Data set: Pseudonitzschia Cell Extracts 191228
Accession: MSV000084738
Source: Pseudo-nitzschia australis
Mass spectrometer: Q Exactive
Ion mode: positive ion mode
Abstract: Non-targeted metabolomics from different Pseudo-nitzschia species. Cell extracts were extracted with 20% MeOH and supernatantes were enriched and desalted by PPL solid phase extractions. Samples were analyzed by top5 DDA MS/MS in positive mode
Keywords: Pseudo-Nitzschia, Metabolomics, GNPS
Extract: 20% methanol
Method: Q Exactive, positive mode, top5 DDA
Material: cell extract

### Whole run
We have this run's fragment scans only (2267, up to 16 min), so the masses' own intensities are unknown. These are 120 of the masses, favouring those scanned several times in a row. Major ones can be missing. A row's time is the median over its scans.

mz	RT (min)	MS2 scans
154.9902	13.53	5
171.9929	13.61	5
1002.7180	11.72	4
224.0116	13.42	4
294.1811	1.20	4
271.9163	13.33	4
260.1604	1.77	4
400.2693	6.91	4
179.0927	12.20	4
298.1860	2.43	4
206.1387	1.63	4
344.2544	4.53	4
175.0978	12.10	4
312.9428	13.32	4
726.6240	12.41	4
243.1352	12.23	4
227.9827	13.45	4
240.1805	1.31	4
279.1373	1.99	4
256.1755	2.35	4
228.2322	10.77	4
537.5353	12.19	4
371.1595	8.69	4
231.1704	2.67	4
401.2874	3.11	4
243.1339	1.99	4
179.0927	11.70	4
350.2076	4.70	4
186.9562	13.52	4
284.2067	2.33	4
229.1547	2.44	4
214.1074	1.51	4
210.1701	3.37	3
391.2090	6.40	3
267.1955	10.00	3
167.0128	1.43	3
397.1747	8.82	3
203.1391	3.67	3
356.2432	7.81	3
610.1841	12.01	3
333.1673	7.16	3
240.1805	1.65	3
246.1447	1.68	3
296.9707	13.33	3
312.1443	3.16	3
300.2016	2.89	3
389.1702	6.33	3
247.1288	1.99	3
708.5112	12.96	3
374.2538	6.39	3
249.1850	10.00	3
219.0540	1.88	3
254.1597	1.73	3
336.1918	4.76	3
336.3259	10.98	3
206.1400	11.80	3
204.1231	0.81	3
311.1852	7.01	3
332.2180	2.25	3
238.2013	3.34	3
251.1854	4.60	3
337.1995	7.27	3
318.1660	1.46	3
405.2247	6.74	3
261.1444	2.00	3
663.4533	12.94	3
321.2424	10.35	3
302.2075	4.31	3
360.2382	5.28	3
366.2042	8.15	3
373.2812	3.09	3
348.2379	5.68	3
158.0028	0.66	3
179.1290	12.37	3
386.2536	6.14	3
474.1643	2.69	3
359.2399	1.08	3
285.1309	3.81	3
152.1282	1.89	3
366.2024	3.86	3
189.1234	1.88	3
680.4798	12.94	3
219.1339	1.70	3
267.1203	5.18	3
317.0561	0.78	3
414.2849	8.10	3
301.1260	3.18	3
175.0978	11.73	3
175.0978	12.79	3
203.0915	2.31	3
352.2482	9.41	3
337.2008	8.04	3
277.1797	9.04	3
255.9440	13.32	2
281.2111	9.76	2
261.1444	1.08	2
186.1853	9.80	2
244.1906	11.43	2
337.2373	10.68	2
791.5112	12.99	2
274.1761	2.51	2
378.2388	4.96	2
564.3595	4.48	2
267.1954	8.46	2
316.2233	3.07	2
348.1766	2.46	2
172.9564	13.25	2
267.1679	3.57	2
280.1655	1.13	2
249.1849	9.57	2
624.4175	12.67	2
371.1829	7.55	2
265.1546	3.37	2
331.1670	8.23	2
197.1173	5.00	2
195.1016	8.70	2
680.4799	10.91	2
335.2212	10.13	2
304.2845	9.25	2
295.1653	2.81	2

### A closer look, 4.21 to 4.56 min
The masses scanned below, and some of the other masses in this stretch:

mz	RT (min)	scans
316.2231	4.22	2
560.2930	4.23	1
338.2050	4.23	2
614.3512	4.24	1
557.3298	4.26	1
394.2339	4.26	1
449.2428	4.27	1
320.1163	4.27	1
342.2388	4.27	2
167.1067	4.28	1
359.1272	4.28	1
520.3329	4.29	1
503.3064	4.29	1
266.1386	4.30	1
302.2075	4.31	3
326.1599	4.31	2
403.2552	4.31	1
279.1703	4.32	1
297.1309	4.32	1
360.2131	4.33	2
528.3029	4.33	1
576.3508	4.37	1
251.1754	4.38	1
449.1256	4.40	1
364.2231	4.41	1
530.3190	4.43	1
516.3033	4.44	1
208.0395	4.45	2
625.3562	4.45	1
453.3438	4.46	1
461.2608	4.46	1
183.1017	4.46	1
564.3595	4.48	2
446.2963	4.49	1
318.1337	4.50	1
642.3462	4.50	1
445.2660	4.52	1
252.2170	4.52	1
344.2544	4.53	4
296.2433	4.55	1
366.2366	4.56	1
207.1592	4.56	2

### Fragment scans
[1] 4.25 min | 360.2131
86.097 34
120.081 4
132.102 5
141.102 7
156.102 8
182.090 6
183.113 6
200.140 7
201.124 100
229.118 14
Likely formula C16H29N3O6 ([M+H]+, ion C16H30N3O6+).
Structure candidates for C16H29N3O6 [M+H]+, most likely first: Asp-Ile-Ile, CCC(C)C(NC(=O)C(NC(=O)C(N)CC(=O)O)C(C)CC)C(=O)O, p=0.11; Asp-Leu-Ile, CCC(C)C(NC(=O)C(CC(C)C)NC(=O)C(N)CC(=O)O)C(=O)O, p=0.08; Asp-Leu-Leu, CC(C)CC(NC(=O)C(CC(C)C)NC(=O)C(N)CC(=O)O)C(=O)O, p=0.07; Asp-Ile-Leu, CCC(C)C(NC(=O)C(N)CC(=O)O)C(=O)NC(CC(C)C)C(=O)O, p=0.07; something else, p=0.67
Annotated peaks: 86.097 = C5H12N+; 132.102 = C6H14NO2+; 141.102 = C7H13N2O+; 156.102 = C8H14NO2+; 183.113 = C9H15N2O2+ (loss of C7H15NO4); 200.140 = C9H18N3O2+ (loss of C7H12O4); 201.124 = C9H17N2O3+ (loss of C7H13NO3); 229.118 = C10H17N2O4+ (loss of C6H13NO2)

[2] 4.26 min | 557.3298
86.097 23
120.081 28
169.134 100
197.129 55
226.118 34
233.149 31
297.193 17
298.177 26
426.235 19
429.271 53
Likely formula C25H44N6O8 ([M+H]+, ion C25H45N6O8+).
Annotated peaks: 86.097 = C5H12N+; 120.081 = C8H10N+; 169.134 = C9H17N2O+; 197.129 = C10H17N2O2+; 226.118 = C10H16N3O3+; 233.149 = C10H21N2O4+; 297.193 = C14H25N4O3+; 298.177 = C14H24N3O4+; 426.235 = C19H32N5O6+ (loss of C6H13NO2); 429.271 = C20H37N4O6+ (loss of C5H8N2O2)

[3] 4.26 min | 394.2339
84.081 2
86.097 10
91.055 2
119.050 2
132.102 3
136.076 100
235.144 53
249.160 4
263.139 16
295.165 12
Tentatively Tyr-Leu-Val, CC(C)CC(NC(=O)C(N)Cc1ccc(O)cc1)C(=O)NC(C(=O)O)C(C)C or a related isomer (C20H31N3O5, [M+H]+). Likely class: Carboxylic acids and derivatives.
Structure candidates for C20H31N3O5 [M+H]+, most likely first: Tyr-Leu-Val, CC(C)CC(NC(=O)C(N)Cc1ccc(O)cc1)C(=O)NC(C(=O)O)C(C)C, p=0.35; Tyr-Ile-Val, CCC(C)C(NC(=O)C(N)Cc1ccc(O)cc1)C(=O)NC(C(=O)O)C(C)C, p=0.05; Tyr-Val-Leu, CC(C)CC(NC(=O)C(NC(=O)C(N)Cc1ccc(O)cc1)C(C)C)C(=O)O, p=0.04; something else, p=0.56
Annotated peaks: 86.097 = C5H12N+; 136.076 = C8H10NO+; 235.144 = C13H19N2O2+ (loss of C7H13NO3); 249.160 = C14H21N2O2+ (loss of C6H11NO3); 263.139 = C14H19N2O3+ (loss of C6H13NO2); 295.165 = C15H23N2O4+ (loss of C5H9NO)

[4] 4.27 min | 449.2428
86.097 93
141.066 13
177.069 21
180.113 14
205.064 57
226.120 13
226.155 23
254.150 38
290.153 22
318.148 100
Likely formula C19H36N4O6S ([M+H]+, ion C19H37N4O6S+). Likely class: Polypeptides.
Annotated peaks: 86.097 = C5H12N+; 141.066 = C6H9N2O2+; 180.113 = C9H14N3O+; 226.120 = C10H16N3O3+; 226.155 = C11H20N3O2+; 254.150 = C12H20N3O3+ (loss of C7H17NO3S); 290.153 = C12H24N3O3S+ (loss of C7H13NO3); 318.148 = C13H24N3O4S+ (loss of C6H13NO2)

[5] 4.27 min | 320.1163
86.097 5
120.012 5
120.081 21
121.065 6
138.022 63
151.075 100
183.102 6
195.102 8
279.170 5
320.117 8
Candidate ion formulas, none certain: C13H22NO6S+ 0.89. If C13H22NO6S+: fragment formulas: 195.102 C11H15O3+, 183.102 C10H15O3+, 151.075 C9H11O2+, 138.022 C3H8NO3S+, 121.065 C8H9O+, 120.081 C8H10N+, 120.012 C3H6NO2S+, 86.097 C5H12N+.

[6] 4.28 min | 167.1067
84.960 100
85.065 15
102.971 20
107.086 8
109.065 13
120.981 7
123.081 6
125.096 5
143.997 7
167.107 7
Likely formula C10H14O2 ([M+H]+, ion C10H15O2+). Some main peaks are unassigned, so the spectrum may be mixed.

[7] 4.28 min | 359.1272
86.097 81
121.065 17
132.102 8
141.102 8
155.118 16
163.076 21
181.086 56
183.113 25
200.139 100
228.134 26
Low-mass fragments fit 155.118 C8H15N2O+, 141.102 C7H13N2O+, 132.102 C6H14NO2+, 121.065 C8H9O+, 86.097 C5H12N+. Commonly read as 86.097 (leucine or isoleucine immonium), though other structures fit. Candidate ion formulas, none certain: C18H20ClN4O2+ 0.21.

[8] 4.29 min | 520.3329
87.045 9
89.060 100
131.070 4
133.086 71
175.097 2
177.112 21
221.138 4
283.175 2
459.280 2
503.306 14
Putatively undecaethylene glycol (C22H46O12, [M+NH4]+): OCCOCCOCCOCCOCCOCCOCCOCCOCCOCCOCCO Regioisomers cannot be ruled out by MS2. Belongs to Organic oxygen compounds > Organooxygen compounds.
Annotated peaks: 87.045 = C4H7O2+; 89.060 = C4H9O2+ from *CCOCCO; 131.070 = C6H11O3+; 133.086 = C6H13O3+ from *CCOCCOCCO; 175.097 = C8H15O4+; 177.112 = C8H17O4+ from *CCOCCOCCOCCO; 221.138 = C10H21O5+ from *CCOCCOCCOCCOCCO; 503.306 = C22H47O12+ (loss of NH3)

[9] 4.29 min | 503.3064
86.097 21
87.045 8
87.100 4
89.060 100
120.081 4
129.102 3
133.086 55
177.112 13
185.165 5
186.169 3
Elutes with scan 8, and together they fit one molecule, C22H46O12, as [M+NH4]+ there and [M+H]+ here. Going by this scan only: Low-mass fragments fit 133.086 C6H13O3+, 89.060 C4H9O2+, 87.045 C4H7O2+, 86.097 C5H12N+. Commonly read as 133.086 (polyethylene glycol unit), 89.060 (polyethylene glycol unit), 86.097 (leucine or isoleucine immonium), though other structures fit.

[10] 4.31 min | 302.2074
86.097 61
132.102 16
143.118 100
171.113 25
Likely formula C14H27N3O4 ([M+H]+, ion C14H28N3O4+).
Structure candidates for C14H27N3O4 [M+H]+, most likely first: Gly-Ile-Ile, CCC(C)C(NC(=O)C(NC(=O)CN)C(C)CC)C(=O)O, p=0.17; Gly-Leu-Ile, CCC(C)C(NC(=O)C(CC(C)C)NC(=O)CN)C(=O)O, p=0.05; Gly-Ile-Leu, CCC(C)C(NC(=O)CN)C(=O)NC(CC(C)C)C(=O)O, p=0.04; something else, p=0.74
Annotated peaks: 86.097 = C5H12N+; 132.102 = C6H14NO2+ (loss of C8H14N2O2); 143.118 = C7H15N2O+ (loss of C7H13NO3); 171.113 = C8H15N2O2+ (loss of C6H13NO2)

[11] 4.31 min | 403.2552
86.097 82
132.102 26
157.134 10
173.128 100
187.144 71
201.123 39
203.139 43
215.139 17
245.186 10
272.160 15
Ion formula probably C18H35N4O6+.
Annotated peaks: 86.097 = C5H12N+; 132.102 = C6H14NO2+; 157.134 = C8H17N2O+; 173.128 = C8H17N2O2+; 187.144 = C9H19N2O2+; 201.123 = C9H17N2O3+; 203.139 = C9H19N2O3+; 215.139 = C10H19N2O3+ (loss of C8H16N2O3); 245.186 = C12H25N2O3+ (loss of C6H10N2O3); 272.160 = C12H22N3O4+ (loss of C6H13NO2)

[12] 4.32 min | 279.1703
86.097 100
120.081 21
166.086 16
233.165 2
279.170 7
Tentatively H-Leu-Phe-OH, CC(C)CC(N)C(=O)NC(Cc1ccccc1)C(=O)O or a related isomer (C15H22N2O3, [M+H]+).
Annotated peaks: 86.097 = C5H12N+ (loss of C10H11NO3); 120.081 = C8H10N+ (loss of C7H13NO3); 166.086 = C9H12NO2+ (loss of C6H11NO); 279.170 = C15H23N2O3+ precursor

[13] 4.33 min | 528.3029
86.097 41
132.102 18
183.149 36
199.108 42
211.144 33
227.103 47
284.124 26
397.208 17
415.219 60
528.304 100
Likely formula C24H41N5O8 ([M+H]+, ion C24H42N5O8+). Likely class: Polypeptides.
Annotated peaks: 86.097 = C5H12N+; 132.102 = C6H14NO2+; 183.149 = C10H19N2O+; 199.108 = C9H15N2O3+; 211.144 = C11H19N2O2+; 227.103 = C10H15N2O4+; 284.124 = C12H18N3O5+; 397.208 = C18H29N4O6+ (loss of C6H13NO2); 415.219 = C18H31N4O7+ (loss of C6H11NO); 528.304 = C24H42N5O8+ precursor

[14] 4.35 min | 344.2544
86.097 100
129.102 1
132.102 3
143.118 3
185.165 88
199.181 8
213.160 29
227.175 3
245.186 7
Tentatively Val-Leu-Ile, CCC(C)C(NC(=O)C(CC(C)C)NC(=O)C(N)C(C)C)C(=O)O or a related isomer (C17H33N3O4, [M+H]+).
Annotated peaks: 86.097 = C5H12N+; 185.165 = C10H21N2O+ (loss of C7H13NO3); 199.181 = C11H23N2O+ (loss of C6H11NO3); 213.160 = C11H21N2O2+ (loss of C6H13NO2); 245.186 = C12H25N2O3+ (loss of C5H9NO)

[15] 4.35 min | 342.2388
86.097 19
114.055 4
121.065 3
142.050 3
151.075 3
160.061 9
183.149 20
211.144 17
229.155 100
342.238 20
Putatively diprotin A (C17H31N3O4, [M+H]+): CCC(C)C(N)C(=O)N1CCCC1C(=O)NC(C(=O)O)C(C)CC Stereochemistry is not determined. Belongs to Organic acids and derivatives > Carboxylic acids and derivatives.
Annotated peaks: 86.097 = C5H12N+; 183.149 = C10H19N2O+ (loss of C7H13NO3); 211.144 = C11H19N2O2+ (loss of C6H13NO2); 229.155 = C11H21N2O3+ (loss of C6H11NO); 342.238 = C17H32N3O4+ precursor

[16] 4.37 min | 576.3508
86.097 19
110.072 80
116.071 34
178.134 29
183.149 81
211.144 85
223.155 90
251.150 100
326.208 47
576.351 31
Likely formula C28H45N7O6 ([M+H]+, ion C28H46N7O6+). Likely class: Polypeptides.
Annotated peaks: 86.097 = C5H12N+; 110.072 = C5H8N3+; 116.071 = C5H10NO2+; 178.134 = C10H16N3+; 183.149 = C10H19N2O+; 211.144 = C11H19N2O2+; 326.208 = C16H28N3O4+; 576.351 = C28H46N7O6+ precursor

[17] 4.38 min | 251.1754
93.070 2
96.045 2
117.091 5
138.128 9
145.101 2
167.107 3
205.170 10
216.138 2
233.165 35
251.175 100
The ion is C14H23N2O2+.
Annotated peaks: 93.070 = C7H9+ (loss of C7H14N2O2); 96.045 = C5H6NO+ (loss of C9H17NO); 117.091 = C6H13O2+ (loss of C8H10N2); 138.128 = C9H16N+ (loss of C5H7NO2); 145.101 = C11H13+ (loss of C3H10N2O2); 167.107 = C10H15O2+ (loss of C4H8N2); 205.170 = C13H21N2+ (loss of CH2O2); 216.138 = C14H18NO+ (loss of H2O + NH3); 233.165 = C14H21N2O+ (loss of H2O); 251.175 = C14H23N2O2+ precursor

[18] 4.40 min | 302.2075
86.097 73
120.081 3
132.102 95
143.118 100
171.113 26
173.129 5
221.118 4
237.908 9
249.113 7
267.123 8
Likely formula C14H27N3O4 ([M+H]+, ion C14H28N3O4+).
Structure candidates for C14H27N3O4 [M+H]+, most likely first: Gly-Ile-Ile, CCC(C)C(NC(=O)C(NC(=O)CN)C(C)CC)C(=O)O, p=0.17; Gly-Leu-Ile, CCC(C)C(NC(=O)C(CC(C)C)NC(=O)CN)C(=O)O, p=0.05; Gly-Ile-Leu, CCC(C)C(NC(=O)CN)C(=O)NC(CC(C)C)C(=O)O, p=0.04; something else, p=0.74
Annotated peaks: 86.097 = C5H12N+; 132.102 = C6H14NO2+ (loss of C8H14N2O2); 143.118 = C7H15N2O+ (loss of C7H13NO3); 171.113 = C8H15N2O2+ (loss of C6H13NO2); 173.129 = C8H17N2O2+ (loss of C6H11NO2)

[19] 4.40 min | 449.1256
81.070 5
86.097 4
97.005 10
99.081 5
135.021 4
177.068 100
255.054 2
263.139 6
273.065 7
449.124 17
[M+H]+ of C15H31O9P3; best candidate, uncertain: CCC1(COP(C)(=O)OCC2(CC)COP(C)(=O)OC2)COP(C)(=O)OC1.
Structure candidates for C15H31O9P3 [M+H]+, most likely first: CCC1(COP(C)(=O)OCC2(CC)COP(C)(=O)OC2)COP(C)(=O)OC1, p=0.67; something else, p=0.33
Annotated peaks: 81.070 = C6H9+; 97.005 = CH6O3P+; 99.081 = C6H11O+; 177.068 = C7H14O3P+; 273.065 = C8H19O6P2+ (loss of C7H13O3P); 449.124 = C15H32O9P3+ precursor

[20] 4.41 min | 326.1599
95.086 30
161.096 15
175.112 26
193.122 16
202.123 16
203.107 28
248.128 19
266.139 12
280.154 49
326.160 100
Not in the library, but it fragments like 3-Pyrrolidineacetic acid, 2-carboxy-4-[(1Z,3E,5R)-5-carboxy-1-methyl-1,3-hexadien-1-yl]-, (2S,3S,4S)- (CC(=CC=CC(C)C(=O)O)C1CNC(C(=O)O)C1CC(=O)O) offset by +14.0157 = +CH2. Ion C16H24NO6+, neutral C16H23NO6. Likely change: one more CH2 (methylated form or homolog). The scaffold is a hypothesis.
Annotated peaks: 95.086 = C7H11+; 161.096 = C11H13O+ (loss of C5H11NO5); 175.112 = C12H15O+ (loss of C4H9NO5); 193.122 = C12H17O2+ (loss of C4H7NO4); 202.123 = C13H16NO+ (loss of C3H8O5); 203.107 = C13H15O2+ (loss of C3H9NO4); 248.128 = C14H18NO3+ (loss of C2H6O3); 266.139 = C14H20NO4+ (loss of C2H4O2); 280.154 = C15H22NO4+ (loss of CH2O2); 326.160 = C16H24NO6+ precursor

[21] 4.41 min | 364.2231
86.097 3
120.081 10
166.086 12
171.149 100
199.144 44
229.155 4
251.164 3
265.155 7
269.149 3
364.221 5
Likely Val-Val-Phe, CC(C)C(N)C(=O)NC(C(=O)NC(Cc1ccccc1)C(=O)O)C(C)C or a close isomer (C19H29N3O4, [M+H]+).
Annotated peaks: 120.081 = C8H10N+; 166.086 = C9H12NO2+ (loss of C10H18N2O2); 171.149 = C9H19N2O+ (loss of C10H11NO3); 199.144 = C10H19N2O2+ (loss of C9H11NO2); 265.155 = C14H21N2O3+ (loss of C5H9NO); 364.221 = C19H30N3O4+ precursor

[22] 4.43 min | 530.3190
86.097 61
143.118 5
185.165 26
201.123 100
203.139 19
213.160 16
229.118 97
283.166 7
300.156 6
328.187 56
Likely formula C24H43N5O8 ([M+H]+, ion C24H44N5O8+).
Annotated peaks: 86.097 = C5H12N+; 143.118 = C7H15N2O+; 185.165 = C10H21N2O+; 201.123 = C9H17N2O3+; 203.139 = C9H19N2O3+; 213.160 = C11H21N2O2+; 229.118 = C10H17N2O4+; 283.166 = C14H23N2O4+; 300.156 = C13H22N3O5+; 328.187 = C15H26N3O5+

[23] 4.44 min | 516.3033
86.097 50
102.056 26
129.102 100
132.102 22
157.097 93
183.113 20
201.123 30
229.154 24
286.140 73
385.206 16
Likely formula C23H41N5O8 ([M+H]+, ion C23H42N5O8+). Likely class: Carboxylic acids and derivatives.
Annotated peaks: 86.097 = C5H12N+; 102.056 = C4H8NO2+; 129.102 = C6H13N2O+; 132.102 = C6H14NO2+; 157.097 = C7H13N2O2+; 183.113 = C9H15N2O2+; 201.123 = C9H17N2O3+; 229.154 = C11H21N2O3+; 286.140 = C12H20N3O5+

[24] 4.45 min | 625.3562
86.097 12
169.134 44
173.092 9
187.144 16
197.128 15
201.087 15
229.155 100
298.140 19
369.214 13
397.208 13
Low-mass fragments fit 173.092 C7H13N2O3+, 169.134 C9H17N2O+. Candidate ion formulas, none certain: C29H49N6O9+ 0.13.

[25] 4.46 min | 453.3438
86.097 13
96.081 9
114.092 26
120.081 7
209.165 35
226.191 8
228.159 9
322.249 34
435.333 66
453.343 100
The ion is C24H45N4O4+. Likely class: Lactams.
Annotated peaks: 86.097 = C5H12N+; 96.081 = C6H10N+; 114.092 = C6H12NO+; 120.081 = C8H10N+; 209.165 = C12H21N2O+; 228.159 = C12H22NO3+; 322.249 = C18H32N3O2+ (loss of C6H13NO2); 435.333 = C24H43N4O3+ (loss of H2O); 453.343 = C24H45N4O4+ precursor

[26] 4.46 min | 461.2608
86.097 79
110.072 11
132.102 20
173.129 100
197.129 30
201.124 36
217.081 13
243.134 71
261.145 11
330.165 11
Likely formula C20H36N4O8 ([M+H]+, ion C20H37N4O8+).
Annotated peaks: 86.097 = C5H12N+; 110.072 = C5H8N3+; 132.102 = C6H14NO2+; 173.129 = C8H17N2O2+; 197.129 = C10H17N2O2+; 201.124 = C9H17N2O3+; 243.134 = C11H19N2O4+; 261.145 = C11H21N2O5+

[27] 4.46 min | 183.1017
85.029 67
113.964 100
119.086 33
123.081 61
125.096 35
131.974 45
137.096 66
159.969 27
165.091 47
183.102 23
Likely formula C10H14O3 ([M+H]+, ion C10H15O3+).
Annotated peaks: 85.029 = C4H5O2+ (loss of C6H10O); 119.086 = C9H11+ (loss of CH2O2 + H2O); 123.081 = C8H11O+ (loss of C2H4O2); 125.096 = C8H13O+ (loss of C2H2O2); 137.096 = C9H13O+ (loss of CH2O2); 165.091 = C10H13O2+ (loss of H2O); 183.102 = C10H15O3+ precursor

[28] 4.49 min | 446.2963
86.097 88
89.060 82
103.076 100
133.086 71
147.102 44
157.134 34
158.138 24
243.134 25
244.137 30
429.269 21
Ion formula probably C19H44NO10+. Likely class: Organooxygen compounds.
Annotated peaks: 89.060 = C4H9O2+; 103.076 = C5H11O2+; 133.086 = C6H13O3+; 147.102 = C7H15O3+

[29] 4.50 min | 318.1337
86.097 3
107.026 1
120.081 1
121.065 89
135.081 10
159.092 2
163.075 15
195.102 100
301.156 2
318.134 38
Ion formula probably C17H20NO5+.
Annotated peaks: 121.065 = C8H9O+ (loss of C9H11NO4); 135.081 = C9H11O+ (loss of C8H9NO4); 163.075 = C10H11O2+ (loss of C7H9NO3); 195.102 = C11H15O3+ (loss of C6H5NO2); 318.134 = C17H20NO5+ precursor

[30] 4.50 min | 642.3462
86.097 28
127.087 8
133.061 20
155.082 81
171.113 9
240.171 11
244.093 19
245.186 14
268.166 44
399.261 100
Ion formula probably C28H48N7O10+.
Annotated peaks: 86.097 = C5H12N+; 127.087 = C6H11N2O+; 133.061 = C4H9N2O3+; 155.082 = C7H11N2O2+; 171.113 = C8H15N2O2+; 240.171 = C12H22N3O2+; 244.093 = C9H14N3O5+; 245.186 = C12H25N2O3+; 268.166 = C13H22N3O3+

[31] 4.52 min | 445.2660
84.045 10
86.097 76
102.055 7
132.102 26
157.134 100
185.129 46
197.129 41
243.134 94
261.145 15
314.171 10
Likely formula C20H36N4O7 ([M+H]+, ion C20H37N4O7+).
Annotated peaks: 84.045 = C4H6NO+; 86.097 = C5H12N+; 102.055 = C4H8NO2+; 132.102 = C6H14NO2+; 157.134 = C8H17N2O+; 185.129 = C9H17N2O2+; 197.129 = C10H17N2O2+; 243.134 = C11H19N2O4+; 261.145 = C11H21N2O5+ (loss of C9H16N2O2); 314.171 = C14H24N3O5+ (loss of C6H13NO2)

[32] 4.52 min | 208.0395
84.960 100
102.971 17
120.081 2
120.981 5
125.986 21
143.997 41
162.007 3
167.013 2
Probably not a sample metabolite as such: calcium adduct ion, CaC7H10N3O2+.

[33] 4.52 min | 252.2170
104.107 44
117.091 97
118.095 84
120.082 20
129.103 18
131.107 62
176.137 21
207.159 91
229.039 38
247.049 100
Precursor loses C2H7N to 207.159. Low-mass fragments fit 104.107 C5H14NO+. Commonly read as 104.107 (choline), though other structures fit.

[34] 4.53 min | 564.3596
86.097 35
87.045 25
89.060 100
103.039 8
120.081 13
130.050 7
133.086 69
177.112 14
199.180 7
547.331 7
The ion is C24H54NO13+. Likely class: Organooxygen compounds.
Annotated peaks: 87.045 = C4H7O2+; 89.060 = C4H9O2+; 103.039 = C4H7O3+; 133.086 = C6H13O3+; 177.112 = C8H17O4+

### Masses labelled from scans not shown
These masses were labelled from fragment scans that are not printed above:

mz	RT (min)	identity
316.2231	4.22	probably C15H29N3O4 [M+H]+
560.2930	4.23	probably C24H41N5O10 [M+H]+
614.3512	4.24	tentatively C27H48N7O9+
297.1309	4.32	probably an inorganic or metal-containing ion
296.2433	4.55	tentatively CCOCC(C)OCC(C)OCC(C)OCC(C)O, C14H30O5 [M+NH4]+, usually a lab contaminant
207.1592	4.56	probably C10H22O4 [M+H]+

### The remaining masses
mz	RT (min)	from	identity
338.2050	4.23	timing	probably [M+Na]+ of the molecule that gives 316.2231 (C15H29N3O4)
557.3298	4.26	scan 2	probably C25H44N6O8 [M+H]+
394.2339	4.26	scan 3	tentatively Tyr-Leu-Val or an isomer, C20H31N3O5 [M+H]+
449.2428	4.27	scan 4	probably C19H36N4O6S [M+H]+
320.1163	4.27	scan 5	unassigned
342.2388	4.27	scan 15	putatively diprotin A or an isomer, C17H31N3O4 [M+H]+
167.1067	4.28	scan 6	probably C10H14O2 [M+H]+ (the spectrum may be mixed)
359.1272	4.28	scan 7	unassigned
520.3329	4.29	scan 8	putatively undecaethylene glycol, C22H46O12 [M+NH4]+, usually a lab contaminant
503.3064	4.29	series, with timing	probably [M+H]+ of the molecule that gives 520.3329 (putatively undecaethylene glycol), usually a lab contaminant
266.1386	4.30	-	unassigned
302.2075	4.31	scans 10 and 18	probably C14H27N3O4 [M+H]+
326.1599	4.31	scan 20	C16H24NO6+
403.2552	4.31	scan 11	tentatively C18H35N4O6+
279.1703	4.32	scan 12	tentatively H-Leu-Phe-OH or an isomer, C15H22N2O3 [M+H]+
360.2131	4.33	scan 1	probably C16H29N3O6 [M+H]+
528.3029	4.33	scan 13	probably C24H41N5O8 [M+H]+
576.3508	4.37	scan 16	probably C28H45N7O6 [M+H]+
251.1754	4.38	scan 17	C14H23N2O2+
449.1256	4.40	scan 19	tentatively CCC1(COP(C)(=O)OCC2(CC)COP(C)(=O)OC2)COP(C)(=O)OC1, C15H31O9P3 [M+H]+, usually a lab contaminant
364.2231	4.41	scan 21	likely Val-Val-Phe or an isomer, C19H29N3O4 [M+H]+
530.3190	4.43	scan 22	probably C24H43N5O8 [M+H]+
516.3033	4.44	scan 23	probably C23H41N5O8 [M+H]+
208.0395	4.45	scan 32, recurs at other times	probably a calcium adduct ion (perhaps background, or a peak's tail)
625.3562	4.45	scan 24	unassigned
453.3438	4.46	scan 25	C24H45N4O4+
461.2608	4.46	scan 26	probably C20H36N4O8 [M+H]+
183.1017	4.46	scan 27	probably C10H14O3 [M+H]+
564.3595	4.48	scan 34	C24H54NO13+, in a PEG-type series, so probably a contaminant
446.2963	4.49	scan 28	tentatively C19H44NO10+
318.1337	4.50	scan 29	tentatively C17H20NO5+
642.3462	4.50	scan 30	tentatively C28H48N7O10+
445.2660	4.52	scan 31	probably C20H36N4O7 [M+H]+
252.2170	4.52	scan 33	unassigned
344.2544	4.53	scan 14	tentatively Val-Leu-Ile or an isomer, C17H33N3O4 [M+H]+
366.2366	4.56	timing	probably [M+Na]+ of the molecule that gives 344.2544 (tentatively Val-Leu-Ile or an isomer)

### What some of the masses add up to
- At 4.22 min, 2 masses probably come from one molecule, C15H29N3O4: 316.2231 [M+H]+ and 338.2050 [M+Na]+.
- At 4.29 min, 2 masses probably come from one molecule, putatively undecaethylene glycol (C22H46O12), usually a lab contaminant: 520.3329 [M+NH4]+ and 503.3064 [M+H]+.
- At 4.53 min, 2 masses probably come from one molecule, tentatively Val-Leu-Ile or an isomer (C17H33N3O4): 344.2544 [M+H]+ and 366.2366 [M+Na]+.